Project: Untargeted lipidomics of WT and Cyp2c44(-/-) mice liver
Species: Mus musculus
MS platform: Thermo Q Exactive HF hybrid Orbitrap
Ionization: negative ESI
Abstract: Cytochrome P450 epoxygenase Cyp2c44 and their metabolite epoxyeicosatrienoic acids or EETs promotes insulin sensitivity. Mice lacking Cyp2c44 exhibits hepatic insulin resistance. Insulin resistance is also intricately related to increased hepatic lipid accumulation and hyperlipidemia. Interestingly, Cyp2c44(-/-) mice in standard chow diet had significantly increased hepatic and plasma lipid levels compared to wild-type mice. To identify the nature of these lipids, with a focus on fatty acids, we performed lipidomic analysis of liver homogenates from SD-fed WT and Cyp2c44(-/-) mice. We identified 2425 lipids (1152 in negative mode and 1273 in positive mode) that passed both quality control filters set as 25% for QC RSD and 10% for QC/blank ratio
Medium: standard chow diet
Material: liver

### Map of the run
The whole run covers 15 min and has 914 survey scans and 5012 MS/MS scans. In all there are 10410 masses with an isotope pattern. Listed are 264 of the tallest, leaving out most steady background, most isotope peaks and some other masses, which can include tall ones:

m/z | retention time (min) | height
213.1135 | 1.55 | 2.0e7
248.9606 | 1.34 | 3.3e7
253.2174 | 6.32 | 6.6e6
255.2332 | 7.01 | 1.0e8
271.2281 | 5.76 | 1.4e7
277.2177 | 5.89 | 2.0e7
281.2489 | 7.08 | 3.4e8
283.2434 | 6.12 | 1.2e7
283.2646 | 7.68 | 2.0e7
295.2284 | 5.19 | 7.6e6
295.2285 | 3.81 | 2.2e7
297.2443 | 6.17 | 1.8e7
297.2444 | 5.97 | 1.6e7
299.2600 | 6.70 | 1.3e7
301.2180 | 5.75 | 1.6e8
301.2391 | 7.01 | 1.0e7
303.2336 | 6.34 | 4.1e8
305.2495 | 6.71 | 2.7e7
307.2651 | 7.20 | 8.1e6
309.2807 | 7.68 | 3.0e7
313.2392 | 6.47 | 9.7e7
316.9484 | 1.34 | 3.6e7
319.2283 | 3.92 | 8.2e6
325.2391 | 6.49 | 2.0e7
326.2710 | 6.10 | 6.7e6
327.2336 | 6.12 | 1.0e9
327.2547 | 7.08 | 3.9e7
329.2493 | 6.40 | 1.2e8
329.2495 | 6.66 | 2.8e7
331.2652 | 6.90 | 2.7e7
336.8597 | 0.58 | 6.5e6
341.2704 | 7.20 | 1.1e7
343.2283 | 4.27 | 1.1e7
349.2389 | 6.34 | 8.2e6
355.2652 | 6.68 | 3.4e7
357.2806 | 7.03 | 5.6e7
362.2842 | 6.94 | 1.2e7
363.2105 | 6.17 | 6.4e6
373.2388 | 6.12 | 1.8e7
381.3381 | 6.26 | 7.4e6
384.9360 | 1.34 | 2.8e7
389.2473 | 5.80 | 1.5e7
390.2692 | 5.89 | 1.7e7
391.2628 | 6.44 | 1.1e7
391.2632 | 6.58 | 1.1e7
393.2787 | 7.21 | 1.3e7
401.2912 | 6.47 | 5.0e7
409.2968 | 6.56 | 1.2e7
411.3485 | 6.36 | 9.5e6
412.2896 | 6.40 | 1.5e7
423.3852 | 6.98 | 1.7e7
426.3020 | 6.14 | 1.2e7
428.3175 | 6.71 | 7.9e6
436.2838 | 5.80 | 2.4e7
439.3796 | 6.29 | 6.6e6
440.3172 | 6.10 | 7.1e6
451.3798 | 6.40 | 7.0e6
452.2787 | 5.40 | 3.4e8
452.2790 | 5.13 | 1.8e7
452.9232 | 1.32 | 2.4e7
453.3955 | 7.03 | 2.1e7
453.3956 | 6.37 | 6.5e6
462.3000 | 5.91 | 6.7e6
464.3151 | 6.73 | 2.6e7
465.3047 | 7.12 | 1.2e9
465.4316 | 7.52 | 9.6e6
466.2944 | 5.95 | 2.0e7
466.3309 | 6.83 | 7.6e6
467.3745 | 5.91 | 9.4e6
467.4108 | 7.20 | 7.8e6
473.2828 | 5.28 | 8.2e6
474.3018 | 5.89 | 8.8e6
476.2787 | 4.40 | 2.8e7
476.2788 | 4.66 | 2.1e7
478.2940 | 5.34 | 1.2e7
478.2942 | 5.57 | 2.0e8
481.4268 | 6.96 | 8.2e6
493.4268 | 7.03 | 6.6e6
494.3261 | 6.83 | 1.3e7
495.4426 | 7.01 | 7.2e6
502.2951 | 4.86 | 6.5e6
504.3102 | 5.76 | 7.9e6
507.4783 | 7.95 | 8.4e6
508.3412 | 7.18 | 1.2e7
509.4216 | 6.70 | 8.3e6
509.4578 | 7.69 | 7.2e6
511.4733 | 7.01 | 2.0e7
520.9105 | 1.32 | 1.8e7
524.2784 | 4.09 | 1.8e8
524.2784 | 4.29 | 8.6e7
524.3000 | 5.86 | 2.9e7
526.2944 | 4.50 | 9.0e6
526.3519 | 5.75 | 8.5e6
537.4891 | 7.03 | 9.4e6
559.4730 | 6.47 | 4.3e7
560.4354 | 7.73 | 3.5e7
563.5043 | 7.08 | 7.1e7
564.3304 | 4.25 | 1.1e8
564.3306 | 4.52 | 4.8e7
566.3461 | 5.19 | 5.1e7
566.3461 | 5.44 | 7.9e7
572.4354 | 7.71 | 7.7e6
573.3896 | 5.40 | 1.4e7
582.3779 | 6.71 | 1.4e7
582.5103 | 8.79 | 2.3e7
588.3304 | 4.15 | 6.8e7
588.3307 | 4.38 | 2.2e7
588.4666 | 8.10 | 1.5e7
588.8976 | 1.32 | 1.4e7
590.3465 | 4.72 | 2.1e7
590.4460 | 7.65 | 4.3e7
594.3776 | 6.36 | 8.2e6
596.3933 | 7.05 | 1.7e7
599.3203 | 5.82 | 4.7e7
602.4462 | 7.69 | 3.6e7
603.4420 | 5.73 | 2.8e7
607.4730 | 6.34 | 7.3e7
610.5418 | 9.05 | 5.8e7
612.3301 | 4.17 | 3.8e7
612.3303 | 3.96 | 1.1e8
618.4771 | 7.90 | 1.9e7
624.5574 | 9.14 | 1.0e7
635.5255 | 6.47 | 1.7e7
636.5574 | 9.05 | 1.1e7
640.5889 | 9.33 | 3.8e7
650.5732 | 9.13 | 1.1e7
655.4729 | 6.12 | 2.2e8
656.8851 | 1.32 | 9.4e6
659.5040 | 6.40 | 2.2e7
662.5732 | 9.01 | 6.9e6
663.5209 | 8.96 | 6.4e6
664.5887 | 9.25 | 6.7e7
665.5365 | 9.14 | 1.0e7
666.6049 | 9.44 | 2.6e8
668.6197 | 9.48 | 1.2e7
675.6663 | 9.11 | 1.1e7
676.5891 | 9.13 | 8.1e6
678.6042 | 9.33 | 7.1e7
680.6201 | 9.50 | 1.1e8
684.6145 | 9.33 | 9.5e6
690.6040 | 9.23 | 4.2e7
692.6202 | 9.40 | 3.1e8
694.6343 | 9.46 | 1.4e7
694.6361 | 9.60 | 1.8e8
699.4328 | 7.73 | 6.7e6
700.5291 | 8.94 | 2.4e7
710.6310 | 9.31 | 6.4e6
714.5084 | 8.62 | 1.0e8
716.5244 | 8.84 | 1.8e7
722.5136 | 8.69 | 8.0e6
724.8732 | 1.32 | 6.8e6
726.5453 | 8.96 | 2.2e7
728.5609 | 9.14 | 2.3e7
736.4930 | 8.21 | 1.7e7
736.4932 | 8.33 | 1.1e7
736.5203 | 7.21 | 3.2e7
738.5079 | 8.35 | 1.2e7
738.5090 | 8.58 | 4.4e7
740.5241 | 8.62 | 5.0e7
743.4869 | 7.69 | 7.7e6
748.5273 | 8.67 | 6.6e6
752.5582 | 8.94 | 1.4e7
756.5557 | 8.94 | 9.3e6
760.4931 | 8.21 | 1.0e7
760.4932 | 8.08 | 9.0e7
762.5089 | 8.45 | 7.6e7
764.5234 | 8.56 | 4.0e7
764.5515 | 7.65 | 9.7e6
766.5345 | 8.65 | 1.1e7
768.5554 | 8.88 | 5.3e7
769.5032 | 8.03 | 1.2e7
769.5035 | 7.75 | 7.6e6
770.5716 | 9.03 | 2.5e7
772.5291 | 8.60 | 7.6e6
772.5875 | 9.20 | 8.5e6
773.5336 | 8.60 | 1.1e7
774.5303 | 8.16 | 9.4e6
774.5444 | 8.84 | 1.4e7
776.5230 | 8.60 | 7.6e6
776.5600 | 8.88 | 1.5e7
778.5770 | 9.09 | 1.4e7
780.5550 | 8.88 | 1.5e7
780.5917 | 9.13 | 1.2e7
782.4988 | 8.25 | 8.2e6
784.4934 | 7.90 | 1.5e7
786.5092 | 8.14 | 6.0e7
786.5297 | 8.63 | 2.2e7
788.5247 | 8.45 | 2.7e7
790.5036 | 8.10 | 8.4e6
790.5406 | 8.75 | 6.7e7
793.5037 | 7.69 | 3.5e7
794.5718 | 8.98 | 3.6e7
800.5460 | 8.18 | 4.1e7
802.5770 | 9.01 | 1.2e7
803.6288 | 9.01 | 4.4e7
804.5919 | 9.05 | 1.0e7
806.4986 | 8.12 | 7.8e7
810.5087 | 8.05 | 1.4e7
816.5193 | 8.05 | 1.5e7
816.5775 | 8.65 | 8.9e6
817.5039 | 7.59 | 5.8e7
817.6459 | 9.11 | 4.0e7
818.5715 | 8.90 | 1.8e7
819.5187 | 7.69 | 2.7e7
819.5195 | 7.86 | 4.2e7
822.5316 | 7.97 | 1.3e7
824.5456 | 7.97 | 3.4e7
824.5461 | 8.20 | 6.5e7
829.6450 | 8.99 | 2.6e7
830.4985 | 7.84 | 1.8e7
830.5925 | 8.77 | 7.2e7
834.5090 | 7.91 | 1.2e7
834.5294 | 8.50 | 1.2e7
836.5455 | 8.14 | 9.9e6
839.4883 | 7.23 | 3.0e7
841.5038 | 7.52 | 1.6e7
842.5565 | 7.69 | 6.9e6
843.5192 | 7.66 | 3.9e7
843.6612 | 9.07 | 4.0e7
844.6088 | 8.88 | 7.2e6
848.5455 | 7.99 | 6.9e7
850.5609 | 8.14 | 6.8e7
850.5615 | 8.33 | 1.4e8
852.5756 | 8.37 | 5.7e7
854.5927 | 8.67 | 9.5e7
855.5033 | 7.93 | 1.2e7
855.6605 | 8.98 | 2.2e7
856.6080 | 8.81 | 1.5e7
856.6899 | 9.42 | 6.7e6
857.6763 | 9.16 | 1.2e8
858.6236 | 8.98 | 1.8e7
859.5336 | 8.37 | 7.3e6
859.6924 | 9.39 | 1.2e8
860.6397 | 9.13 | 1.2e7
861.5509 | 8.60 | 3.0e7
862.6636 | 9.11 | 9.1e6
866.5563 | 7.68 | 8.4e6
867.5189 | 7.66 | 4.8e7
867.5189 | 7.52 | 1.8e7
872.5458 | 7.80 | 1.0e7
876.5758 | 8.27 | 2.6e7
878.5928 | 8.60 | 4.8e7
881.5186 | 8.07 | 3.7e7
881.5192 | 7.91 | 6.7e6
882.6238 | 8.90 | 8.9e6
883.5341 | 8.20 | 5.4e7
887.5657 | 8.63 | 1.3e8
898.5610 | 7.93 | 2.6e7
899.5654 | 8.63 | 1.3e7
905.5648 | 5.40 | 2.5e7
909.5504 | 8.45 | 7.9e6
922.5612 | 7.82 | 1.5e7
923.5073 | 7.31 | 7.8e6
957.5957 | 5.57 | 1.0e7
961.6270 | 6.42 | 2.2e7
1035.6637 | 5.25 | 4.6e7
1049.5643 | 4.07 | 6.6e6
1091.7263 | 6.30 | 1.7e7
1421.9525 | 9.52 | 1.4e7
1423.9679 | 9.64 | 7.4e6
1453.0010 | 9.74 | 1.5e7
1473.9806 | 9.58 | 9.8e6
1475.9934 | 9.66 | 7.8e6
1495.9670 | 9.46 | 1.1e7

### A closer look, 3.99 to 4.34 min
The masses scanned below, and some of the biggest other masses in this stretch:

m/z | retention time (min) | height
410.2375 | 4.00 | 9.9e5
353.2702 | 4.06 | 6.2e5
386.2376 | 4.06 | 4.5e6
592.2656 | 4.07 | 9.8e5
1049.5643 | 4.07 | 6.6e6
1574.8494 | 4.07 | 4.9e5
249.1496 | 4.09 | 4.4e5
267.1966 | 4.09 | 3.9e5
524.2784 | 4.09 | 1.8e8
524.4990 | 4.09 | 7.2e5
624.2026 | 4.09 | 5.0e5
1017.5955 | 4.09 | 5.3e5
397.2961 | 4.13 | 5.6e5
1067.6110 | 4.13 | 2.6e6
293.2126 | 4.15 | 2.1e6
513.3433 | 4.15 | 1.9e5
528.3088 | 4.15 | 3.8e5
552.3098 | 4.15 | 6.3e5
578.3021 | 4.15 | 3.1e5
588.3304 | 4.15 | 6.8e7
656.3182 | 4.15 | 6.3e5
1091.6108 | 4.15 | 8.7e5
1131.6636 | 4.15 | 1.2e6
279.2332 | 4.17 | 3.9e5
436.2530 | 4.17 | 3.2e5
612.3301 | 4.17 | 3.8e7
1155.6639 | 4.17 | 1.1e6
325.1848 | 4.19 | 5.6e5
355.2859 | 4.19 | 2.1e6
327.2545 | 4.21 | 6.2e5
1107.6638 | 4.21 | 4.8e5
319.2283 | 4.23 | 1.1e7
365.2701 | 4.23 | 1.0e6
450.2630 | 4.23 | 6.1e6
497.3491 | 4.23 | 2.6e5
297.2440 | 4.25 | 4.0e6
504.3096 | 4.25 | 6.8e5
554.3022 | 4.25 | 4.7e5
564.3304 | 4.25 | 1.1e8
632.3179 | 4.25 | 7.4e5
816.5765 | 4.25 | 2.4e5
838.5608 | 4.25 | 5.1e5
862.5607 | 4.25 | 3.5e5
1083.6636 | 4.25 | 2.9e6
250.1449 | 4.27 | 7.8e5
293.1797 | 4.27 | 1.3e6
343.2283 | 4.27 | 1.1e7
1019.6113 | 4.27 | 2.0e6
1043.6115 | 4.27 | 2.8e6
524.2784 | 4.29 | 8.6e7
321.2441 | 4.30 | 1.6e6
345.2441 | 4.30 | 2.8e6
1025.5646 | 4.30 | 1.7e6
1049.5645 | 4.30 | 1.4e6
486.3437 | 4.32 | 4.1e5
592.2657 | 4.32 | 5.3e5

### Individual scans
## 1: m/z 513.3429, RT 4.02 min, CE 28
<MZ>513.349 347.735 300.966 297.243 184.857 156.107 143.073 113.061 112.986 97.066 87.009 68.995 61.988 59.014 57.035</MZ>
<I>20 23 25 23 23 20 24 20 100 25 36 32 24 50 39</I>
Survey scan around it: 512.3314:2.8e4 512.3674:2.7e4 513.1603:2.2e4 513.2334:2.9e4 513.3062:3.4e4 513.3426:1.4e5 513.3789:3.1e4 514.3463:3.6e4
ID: Best ion formula, uncertain: C28H49O8-. This scan alone may not settle the call.

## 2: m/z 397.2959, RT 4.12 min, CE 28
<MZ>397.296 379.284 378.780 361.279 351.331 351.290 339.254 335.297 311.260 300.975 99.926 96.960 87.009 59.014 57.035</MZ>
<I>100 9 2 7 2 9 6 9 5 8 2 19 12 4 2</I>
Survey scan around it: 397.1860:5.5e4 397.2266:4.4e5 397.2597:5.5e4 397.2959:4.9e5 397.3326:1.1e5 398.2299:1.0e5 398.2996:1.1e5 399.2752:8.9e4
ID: Ion formula C23H41O5-; adduct and structure open. Confidence 0.99. The spectrum may be mixed.
Peak formulas, by exact mass: 57.035: C3H5O-; 59.014: C2H3O2-; 87.009: C3H3O3-; 311.260: C19H35O3- loss of C4H6O2; 335.297: C22H39O2- loss of CH2O3; 339.254: C20H35O4- loss of C3H6O; 351.290: C22H39O3- loss of CH2O2; 397.296: precursor

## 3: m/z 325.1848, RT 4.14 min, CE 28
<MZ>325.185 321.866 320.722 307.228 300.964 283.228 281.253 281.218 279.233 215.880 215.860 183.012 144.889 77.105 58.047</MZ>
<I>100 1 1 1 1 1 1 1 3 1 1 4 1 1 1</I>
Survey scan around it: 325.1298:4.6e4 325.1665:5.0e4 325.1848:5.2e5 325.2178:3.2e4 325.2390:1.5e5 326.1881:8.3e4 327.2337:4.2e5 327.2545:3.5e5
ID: Best ion formula, uncertain: C18H29O3S-. This scan alone may not settle the call.

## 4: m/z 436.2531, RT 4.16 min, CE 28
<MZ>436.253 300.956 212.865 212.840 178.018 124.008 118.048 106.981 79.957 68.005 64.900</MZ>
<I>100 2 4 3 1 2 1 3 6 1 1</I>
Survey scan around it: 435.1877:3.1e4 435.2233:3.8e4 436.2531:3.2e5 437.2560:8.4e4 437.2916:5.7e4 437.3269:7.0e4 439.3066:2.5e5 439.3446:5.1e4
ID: Best ion formula, uncertain: C24H38NO4S-. This scan alone may not settle the call.

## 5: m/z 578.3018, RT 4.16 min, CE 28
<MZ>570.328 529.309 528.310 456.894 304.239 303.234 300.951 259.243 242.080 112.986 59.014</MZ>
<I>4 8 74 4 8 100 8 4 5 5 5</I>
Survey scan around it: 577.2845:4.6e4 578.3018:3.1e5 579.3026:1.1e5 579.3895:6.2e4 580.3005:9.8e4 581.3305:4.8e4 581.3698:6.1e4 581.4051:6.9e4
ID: Likely formula C28H50NO7P ([M+Cl]-, ion C28H50ClNO7P-). Confidence 0.79. Class: Glycerophospholipids.
Peak formulas, by exact mass: 59.014: C2H3O2-; 259.243: C19H31-; 303.234: C20H31O2-

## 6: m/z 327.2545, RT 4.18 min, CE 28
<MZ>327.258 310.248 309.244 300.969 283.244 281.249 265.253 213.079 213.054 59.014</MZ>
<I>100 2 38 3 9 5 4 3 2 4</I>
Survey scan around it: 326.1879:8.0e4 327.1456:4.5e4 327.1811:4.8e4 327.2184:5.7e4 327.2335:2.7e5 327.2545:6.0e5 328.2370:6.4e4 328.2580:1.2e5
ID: Losses from the precursor: H2O to 309.244, CH2O2 to 281.249. Formula candidates: C19H35O4- 0.94. If C19H35O4-: assigned product ions: 309.244 C19H33O3-, 281.249 C18H33O2-, 59.014 C2H3O2-.

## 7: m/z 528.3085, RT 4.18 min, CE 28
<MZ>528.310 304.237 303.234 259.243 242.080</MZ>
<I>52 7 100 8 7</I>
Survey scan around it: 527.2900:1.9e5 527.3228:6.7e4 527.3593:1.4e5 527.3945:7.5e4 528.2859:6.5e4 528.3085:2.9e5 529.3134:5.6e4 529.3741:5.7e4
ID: Comes out with scan 5, whose fragments include this mass, so it may be a piece broken off in the ion source. Without that clue: Likely formula C27H48NO7P ([M-H]-, ion C27H47NO7P-). Confidence 0.99. Class: Glycerophospholipids.
Peak formulas, by exact mass: 242.080: C7H17NO6P-; 259.243: C19H31-; 303.234: C20H31O2-; 528.310: precursor

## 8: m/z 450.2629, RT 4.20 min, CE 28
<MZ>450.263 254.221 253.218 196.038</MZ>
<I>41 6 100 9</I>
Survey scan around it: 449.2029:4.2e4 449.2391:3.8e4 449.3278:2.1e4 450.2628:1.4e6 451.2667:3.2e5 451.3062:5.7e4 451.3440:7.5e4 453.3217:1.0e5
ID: Fragments are those of a lysophosphatidylethanolamine. Mass fits LPE 16:1, C21H42NO7P, as [M-H]-.
Peak formulas, by exact mass: 196.038: C5H11NO5P-; 253.218: C16H29O2-; 450.263: precursor

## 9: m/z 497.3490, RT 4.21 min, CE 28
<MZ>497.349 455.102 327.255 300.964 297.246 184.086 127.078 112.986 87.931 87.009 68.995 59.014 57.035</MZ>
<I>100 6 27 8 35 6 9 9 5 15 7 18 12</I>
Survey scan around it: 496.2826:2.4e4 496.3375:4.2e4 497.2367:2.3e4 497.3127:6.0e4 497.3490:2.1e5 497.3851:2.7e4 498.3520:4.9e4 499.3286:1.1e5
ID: Small ions: 87.009 C3H3O3-, 59.014 C2H3O2-, 57.035 C3H5O-.

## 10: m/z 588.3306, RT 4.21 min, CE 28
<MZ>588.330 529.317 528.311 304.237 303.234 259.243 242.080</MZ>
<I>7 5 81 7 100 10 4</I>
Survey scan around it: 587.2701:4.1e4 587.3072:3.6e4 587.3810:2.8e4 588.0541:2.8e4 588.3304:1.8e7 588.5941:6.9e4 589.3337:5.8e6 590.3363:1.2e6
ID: Comes out with scan 5, and the two masses fit one molecule, C28H50NO7P, as [M+Cl]- there and [M+HCOO]- here. lysophosphatidylcholine; LPC 20:4; C28H50NO7P; [M+HCOO]-.
Peak formulas, by exact mass: 242.080: C7H17NO6P-; 259.243: C19H31-; 303.234: C20H31O2-; 528.311: C27H47NO7P- loss of C2H4O2; 588.330: precursor

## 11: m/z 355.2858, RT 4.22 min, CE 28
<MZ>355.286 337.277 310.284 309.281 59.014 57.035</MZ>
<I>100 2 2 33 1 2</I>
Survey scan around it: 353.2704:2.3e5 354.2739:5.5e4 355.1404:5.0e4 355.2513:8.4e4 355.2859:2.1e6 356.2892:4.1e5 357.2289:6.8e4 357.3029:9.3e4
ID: Ion formula C21H39O4-; adduct and structure open. Confidence 1.00.
Peak formulas, by exact mass: 57.035: C3H5O-; 59.014: C2H3O2-; 309.281: C20H37O2- loss of CH2O2; 337.277: C21H37O3- loss of H2O; 355.286: precursor

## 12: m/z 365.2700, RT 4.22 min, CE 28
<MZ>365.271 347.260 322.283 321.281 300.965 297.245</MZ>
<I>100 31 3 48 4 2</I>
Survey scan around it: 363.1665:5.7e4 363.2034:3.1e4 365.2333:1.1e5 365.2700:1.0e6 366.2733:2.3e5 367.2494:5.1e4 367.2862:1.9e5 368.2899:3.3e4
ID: Ion formula C22H37O4-; adduct and structure open. Confidence 1.00.
Peak formulas, by exact mass: 297.245: C18H33O3- loss of C4H4O; 321.281: C21H37O2- loss of CO2; 347.260: C22H35O3- loss of H2O; 365.271: precursor

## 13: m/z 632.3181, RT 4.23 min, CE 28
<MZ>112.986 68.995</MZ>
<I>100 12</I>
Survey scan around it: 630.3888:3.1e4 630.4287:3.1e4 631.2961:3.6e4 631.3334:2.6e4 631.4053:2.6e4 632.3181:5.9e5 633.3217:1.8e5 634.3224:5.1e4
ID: Best ion formula, uncertain: C28H52NNaO11P-. Another ion of the same compound would help confirm this. Confidence 0.60.
Peak formulas, by exact mass: 68.995: CH2NaO2-; 112.986: C2H2NaO4-

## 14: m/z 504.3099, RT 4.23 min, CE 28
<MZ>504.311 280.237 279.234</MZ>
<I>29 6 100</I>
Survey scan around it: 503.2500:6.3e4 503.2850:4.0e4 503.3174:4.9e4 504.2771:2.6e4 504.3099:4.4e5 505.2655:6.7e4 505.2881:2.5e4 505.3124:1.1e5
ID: Likely formula C25H48NO7P ([M-H]-, ion C25H47NO7P-). Confidence 0.99. Class: Glycerophospholipids.
Ranked candidates for C25H48NO7P [M-H]-: CCCCCC=CCC=CCCCCCCCC(=O)OCC(O)COP(=O)(O)OCCN(C)C (in silico), p=13%; CCCCCC=CCC=CCCCCCCCC(=O)OC(CO)COP(=O)(O)OCCN(C)C, p=13%; none of these, p=74%
Peak formulas, by exact mass: 279.234: C18H31O2-; 504.311: precursor

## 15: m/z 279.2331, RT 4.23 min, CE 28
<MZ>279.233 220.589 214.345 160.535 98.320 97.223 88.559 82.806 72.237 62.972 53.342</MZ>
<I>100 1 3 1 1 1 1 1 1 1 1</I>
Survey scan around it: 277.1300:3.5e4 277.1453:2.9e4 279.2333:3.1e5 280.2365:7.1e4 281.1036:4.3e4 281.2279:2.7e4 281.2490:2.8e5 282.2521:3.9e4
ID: Best ion formula, uncertain: C18H31O2-. This scan alone may not settle the call.

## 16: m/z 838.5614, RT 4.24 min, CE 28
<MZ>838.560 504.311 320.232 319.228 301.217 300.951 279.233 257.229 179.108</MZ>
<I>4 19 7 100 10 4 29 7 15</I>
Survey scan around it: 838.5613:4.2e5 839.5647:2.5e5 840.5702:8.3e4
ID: Best ion formula, uncertain: C44H82NNaO10P-. Another ion of the same compound would help confirm this. Confidence 0.80.
Peak formulas, by exact mass: 179.108: C11H15O2-; 257.229: C19H29-; 279.233: C18H31O2-; 301.217: C20H29O2-; 319.228: C20H31O3-; 504.311: C25H47NO7P-; 838.560: precursor

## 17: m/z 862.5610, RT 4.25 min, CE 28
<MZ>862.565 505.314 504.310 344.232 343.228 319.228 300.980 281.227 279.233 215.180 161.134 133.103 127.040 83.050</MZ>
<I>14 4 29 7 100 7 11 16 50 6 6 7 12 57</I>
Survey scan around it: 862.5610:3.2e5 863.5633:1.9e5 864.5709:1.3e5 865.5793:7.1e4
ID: Best ion formula, uncertain: C48H81NO10P-. Confidence 0.64.
Peak formulas, by exact mass: 83.050: C5H7O-; 127.040: C6H7O3-; 133.103: C10H13-; 161.134: C12H17-; 215.180: C16H23-; 279.233: C18H31O2-; 281.227: C21H29-; 319.228: C20H31O3-; 343.228: C22H31O3-; 504.310: C25H47NO7P-; 862.565: precursor

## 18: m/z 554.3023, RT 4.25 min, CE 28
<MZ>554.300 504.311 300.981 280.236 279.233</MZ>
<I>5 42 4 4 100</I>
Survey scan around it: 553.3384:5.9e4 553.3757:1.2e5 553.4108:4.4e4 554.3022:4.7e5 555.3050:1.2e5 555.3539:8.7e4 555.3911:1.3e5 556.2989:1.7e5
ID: Tentatively the lipid LPC 18:2 (C26H50NO7P, [M+Cl]-). Confidence 0.70.
Peak formulas, by exact mass: 279.233: C18H31O2-; 554.300: precursor

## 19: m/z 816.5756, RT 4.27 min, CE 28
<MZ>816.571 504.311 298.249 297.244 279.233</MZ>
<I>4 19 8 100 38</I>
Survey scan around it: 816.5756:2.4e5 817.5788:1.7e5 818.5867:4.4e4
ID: Best ion formula, uncertain: C44H83NO10P-.
Peak formulas, by exact mass: 279.233: C18H31O2-; 297.244: C18H33O3-; 504.311: C25H47NO7P-; 816.571: precursor

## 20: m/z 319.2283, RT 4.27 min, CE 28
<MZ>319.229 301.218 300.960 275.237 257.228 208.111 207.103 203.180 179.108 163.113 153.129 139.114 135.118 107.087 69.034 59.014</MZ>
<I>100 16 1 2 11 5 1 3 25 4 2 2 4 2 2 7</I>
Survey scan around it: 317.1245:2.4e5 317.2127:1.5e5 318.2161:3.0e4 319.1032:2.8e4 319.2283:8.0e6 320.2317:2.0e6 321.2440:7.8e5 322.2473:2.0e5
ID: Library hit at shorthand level: FA 20:4;O | C20H32O3 | [M-H]-. The places of the oxygens and of any double bond are not determined. Belongs to fatty acid.
Peak formulas, by exact mass: 59.014: C2H3O2-; 69.034: C4H5O-; 107.087: C8H11-; 135.118: C10H15-; 139.114: C9H15O-; 153.129: C10H17O-; 163.113: C11H15O-; 179.108: C11H15O2-; 203.180: C15H23-; 207.103: C12H15O3-; 208.111: C12H16O3-•; 257.228: C19H29- loss of CH2O3; 275.237: C19H31O- loss of CO2; 301.218: C20H29O2- loss of H2O; 319.229: precursor

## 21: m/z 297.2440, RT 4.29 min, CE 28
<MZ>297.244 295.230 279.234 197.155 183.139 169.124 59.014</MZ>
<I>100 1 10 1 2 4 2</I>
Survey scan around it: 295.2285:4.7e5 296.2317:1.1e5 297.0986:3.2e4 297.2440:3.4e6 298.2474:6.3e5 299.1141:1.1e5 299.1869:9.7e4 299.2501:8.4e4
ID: Ion formula C18H33O3-; adduct and structure open. Confidence 1.00. Class: Fatty Acyls.
Peak formulas, by exact mass: 59.014: C2H3O2-; 169.124: C10H17O2-; 183.139: C11H19O2-; 197.155: C12H21O2-; 279.234: C18H31O2- loss of H2O; 297.244: precursor

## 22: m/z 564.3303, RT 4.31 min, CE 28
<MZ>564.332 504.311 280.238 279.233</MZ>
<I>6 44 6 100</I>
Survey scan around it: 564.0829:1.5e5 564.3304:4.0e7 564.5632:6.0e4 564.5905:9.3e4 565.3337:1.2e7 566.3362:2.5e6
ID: Comes out with scan 18, and together they fit one molecule, C26H50NO7P, as [M+Cl]- there and [M+HCOO]- here. [M+HCOO]- of LPC 18:2, C26H50NO7P (rule-based lipid annotation).
Peak formulas, by exact mass: 279.233: C18H31O2-; 504.311: C25H47NO7P- loss of C2H4O2; 564.332: precursor

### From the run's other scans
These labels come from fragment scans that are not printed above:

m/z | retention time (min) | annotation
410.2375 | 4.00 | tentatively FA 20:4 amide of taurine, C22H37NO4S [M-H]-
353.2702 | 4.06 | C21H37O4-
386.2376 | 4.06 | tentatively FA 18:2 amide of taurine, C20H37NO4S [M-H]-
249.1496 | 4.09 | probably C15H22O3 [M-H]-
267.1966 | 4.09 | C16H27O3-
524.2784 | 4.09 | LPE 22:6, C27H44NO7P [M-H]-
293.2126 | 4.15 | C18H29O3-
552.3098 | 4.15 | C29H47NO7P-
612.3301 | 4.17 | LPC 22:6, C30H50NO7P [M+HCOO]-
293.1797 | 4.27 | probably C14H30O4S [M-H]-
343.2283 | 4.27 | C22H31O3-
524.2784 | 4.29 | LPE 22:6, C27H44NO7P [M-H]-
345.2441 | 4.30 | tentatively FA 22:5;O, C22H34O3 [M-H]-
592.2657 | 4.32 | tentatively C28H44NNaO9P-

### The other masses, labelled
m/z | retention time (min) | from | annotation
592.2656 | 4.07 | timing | probably [M-H+HCOONa]- of the molecule that gives 524.2784 (LPE 22:6)
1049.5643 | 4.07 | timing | probably [2M-H]- of the molecule that gives 524.2784 (LPE 22:6)
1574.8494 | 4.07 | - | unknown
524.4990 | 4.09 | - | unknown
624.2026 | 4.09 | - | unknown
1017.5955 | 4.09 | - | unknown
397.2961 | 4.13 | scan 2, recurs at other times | C23H41O5- (the spectrum may be mixed) (perhaps background, or a peak's tail)
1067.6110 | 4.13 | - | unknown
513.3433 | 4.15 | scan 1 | tentatively C28H49O8-
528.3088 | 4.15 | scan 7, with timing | C27H47NO7P-, probably an in-source fragment of the molecule that gives 588.3304 (LPC 20:4)
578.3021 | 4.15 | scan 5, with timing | probably [M+Cl]- of the molecule that gives 588.3304 (LPC 20:4)
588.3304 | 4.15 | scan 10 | LPC 20:4, C28H50NO7P [M+HCOO]-
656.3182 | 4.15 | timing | probably [M+HCOO+HCOONa]- of the molecule that gives 588.3304 (LPC 20:4)
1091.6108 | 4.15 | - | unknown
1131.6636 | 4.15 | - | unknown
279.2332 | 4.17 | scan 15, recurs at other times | tentatively C18H31O2- (perhaps background, or a peak's tail)
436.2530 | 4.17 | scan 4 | tentatively C24H38NO4S-
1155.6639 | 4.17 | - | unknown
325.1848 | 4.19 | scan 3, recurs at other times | tentatively C18H29O3S- (perhaps background, or a peak's tail)
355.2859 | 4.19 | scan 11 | C21H39O4-
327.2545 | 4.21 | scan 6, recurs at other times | unknown (perhaps background, or a peak's tail)
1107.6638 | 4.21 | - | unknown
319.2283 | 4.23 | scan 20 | putatively FA 20:4;O, C20H32O3 [M-H]-
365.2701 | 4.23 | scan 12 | C22H37O4-
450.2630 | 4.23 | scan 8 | LPE 16:1, C21H42NO7P [M-H]-
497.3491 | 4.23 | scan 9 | unknown
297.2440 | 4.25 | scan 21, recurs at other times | C18H33O3- (perhaps background, or a peak's tail)
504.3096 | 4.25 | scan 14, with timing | C25H47NO7P-, probably an in-source fragment of the molecule that gives 564.3304 (LPC 18:2)
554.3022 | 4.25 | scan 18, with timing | probably [M+Cl]- of the molecule that gives 564.3304 (LPC 18:2)
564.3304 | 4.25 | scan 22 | LPC 18:2, C26H50NO7P [M+HCOO]-
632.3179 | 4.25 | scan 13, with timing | probably [M+HCOO+HCOONa]- of the molecule that gives 564.3304 (LPC 18:2)
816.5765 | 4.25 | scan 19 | tentatively C44H83NO10P-
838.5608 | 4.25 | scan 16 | tentatively C44H82NNaO10P-
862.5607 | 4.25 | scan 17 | tentatively C48H81NO10P-
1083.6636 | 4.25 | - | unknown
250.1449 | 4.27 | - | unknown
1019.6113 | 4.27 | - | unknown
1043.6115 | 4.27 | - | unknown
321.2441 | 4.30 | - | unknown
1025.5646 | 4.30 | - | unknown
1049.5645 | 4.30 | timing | probably [2M-H]- of the molecule that gives 524.2784 (LPE 22:6)
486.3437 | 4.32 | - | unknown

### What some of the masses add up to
- At 4.09 min, 3 masses probably come from one molecule, LPE 22:6 (C27H44NO7P): 524.2784 [M-H]-, 592.2656 [M-H+HCOONa]- and 1049.5643 [2M-H]-.
- At 4.15 min, 4 masses probably come from one molecule, LPC 20:4 (C28H50NO7P): 588.3304 [M+HCOO]-, 578.3021 [M+Cl]-, 656.3182 [M+HCOO+HCOONa]- and 528.3088 fragment.
- At 4.25 min, 4 masses probably come from one molecule, LPC 18:2 (C26H50NO7P): 564.3304 [M+HCOO]-, 554.3022 [M+Cl]-, 632.3179 [M+HCOO+HCOONa]- and 504.3096 fragment.
- At 4.29 min, 2 masses probably come from one molecule, LPE 22:6 (C27H44NO7P): 524.2784 [M-H]- and 1049.5645 [2M-H]-.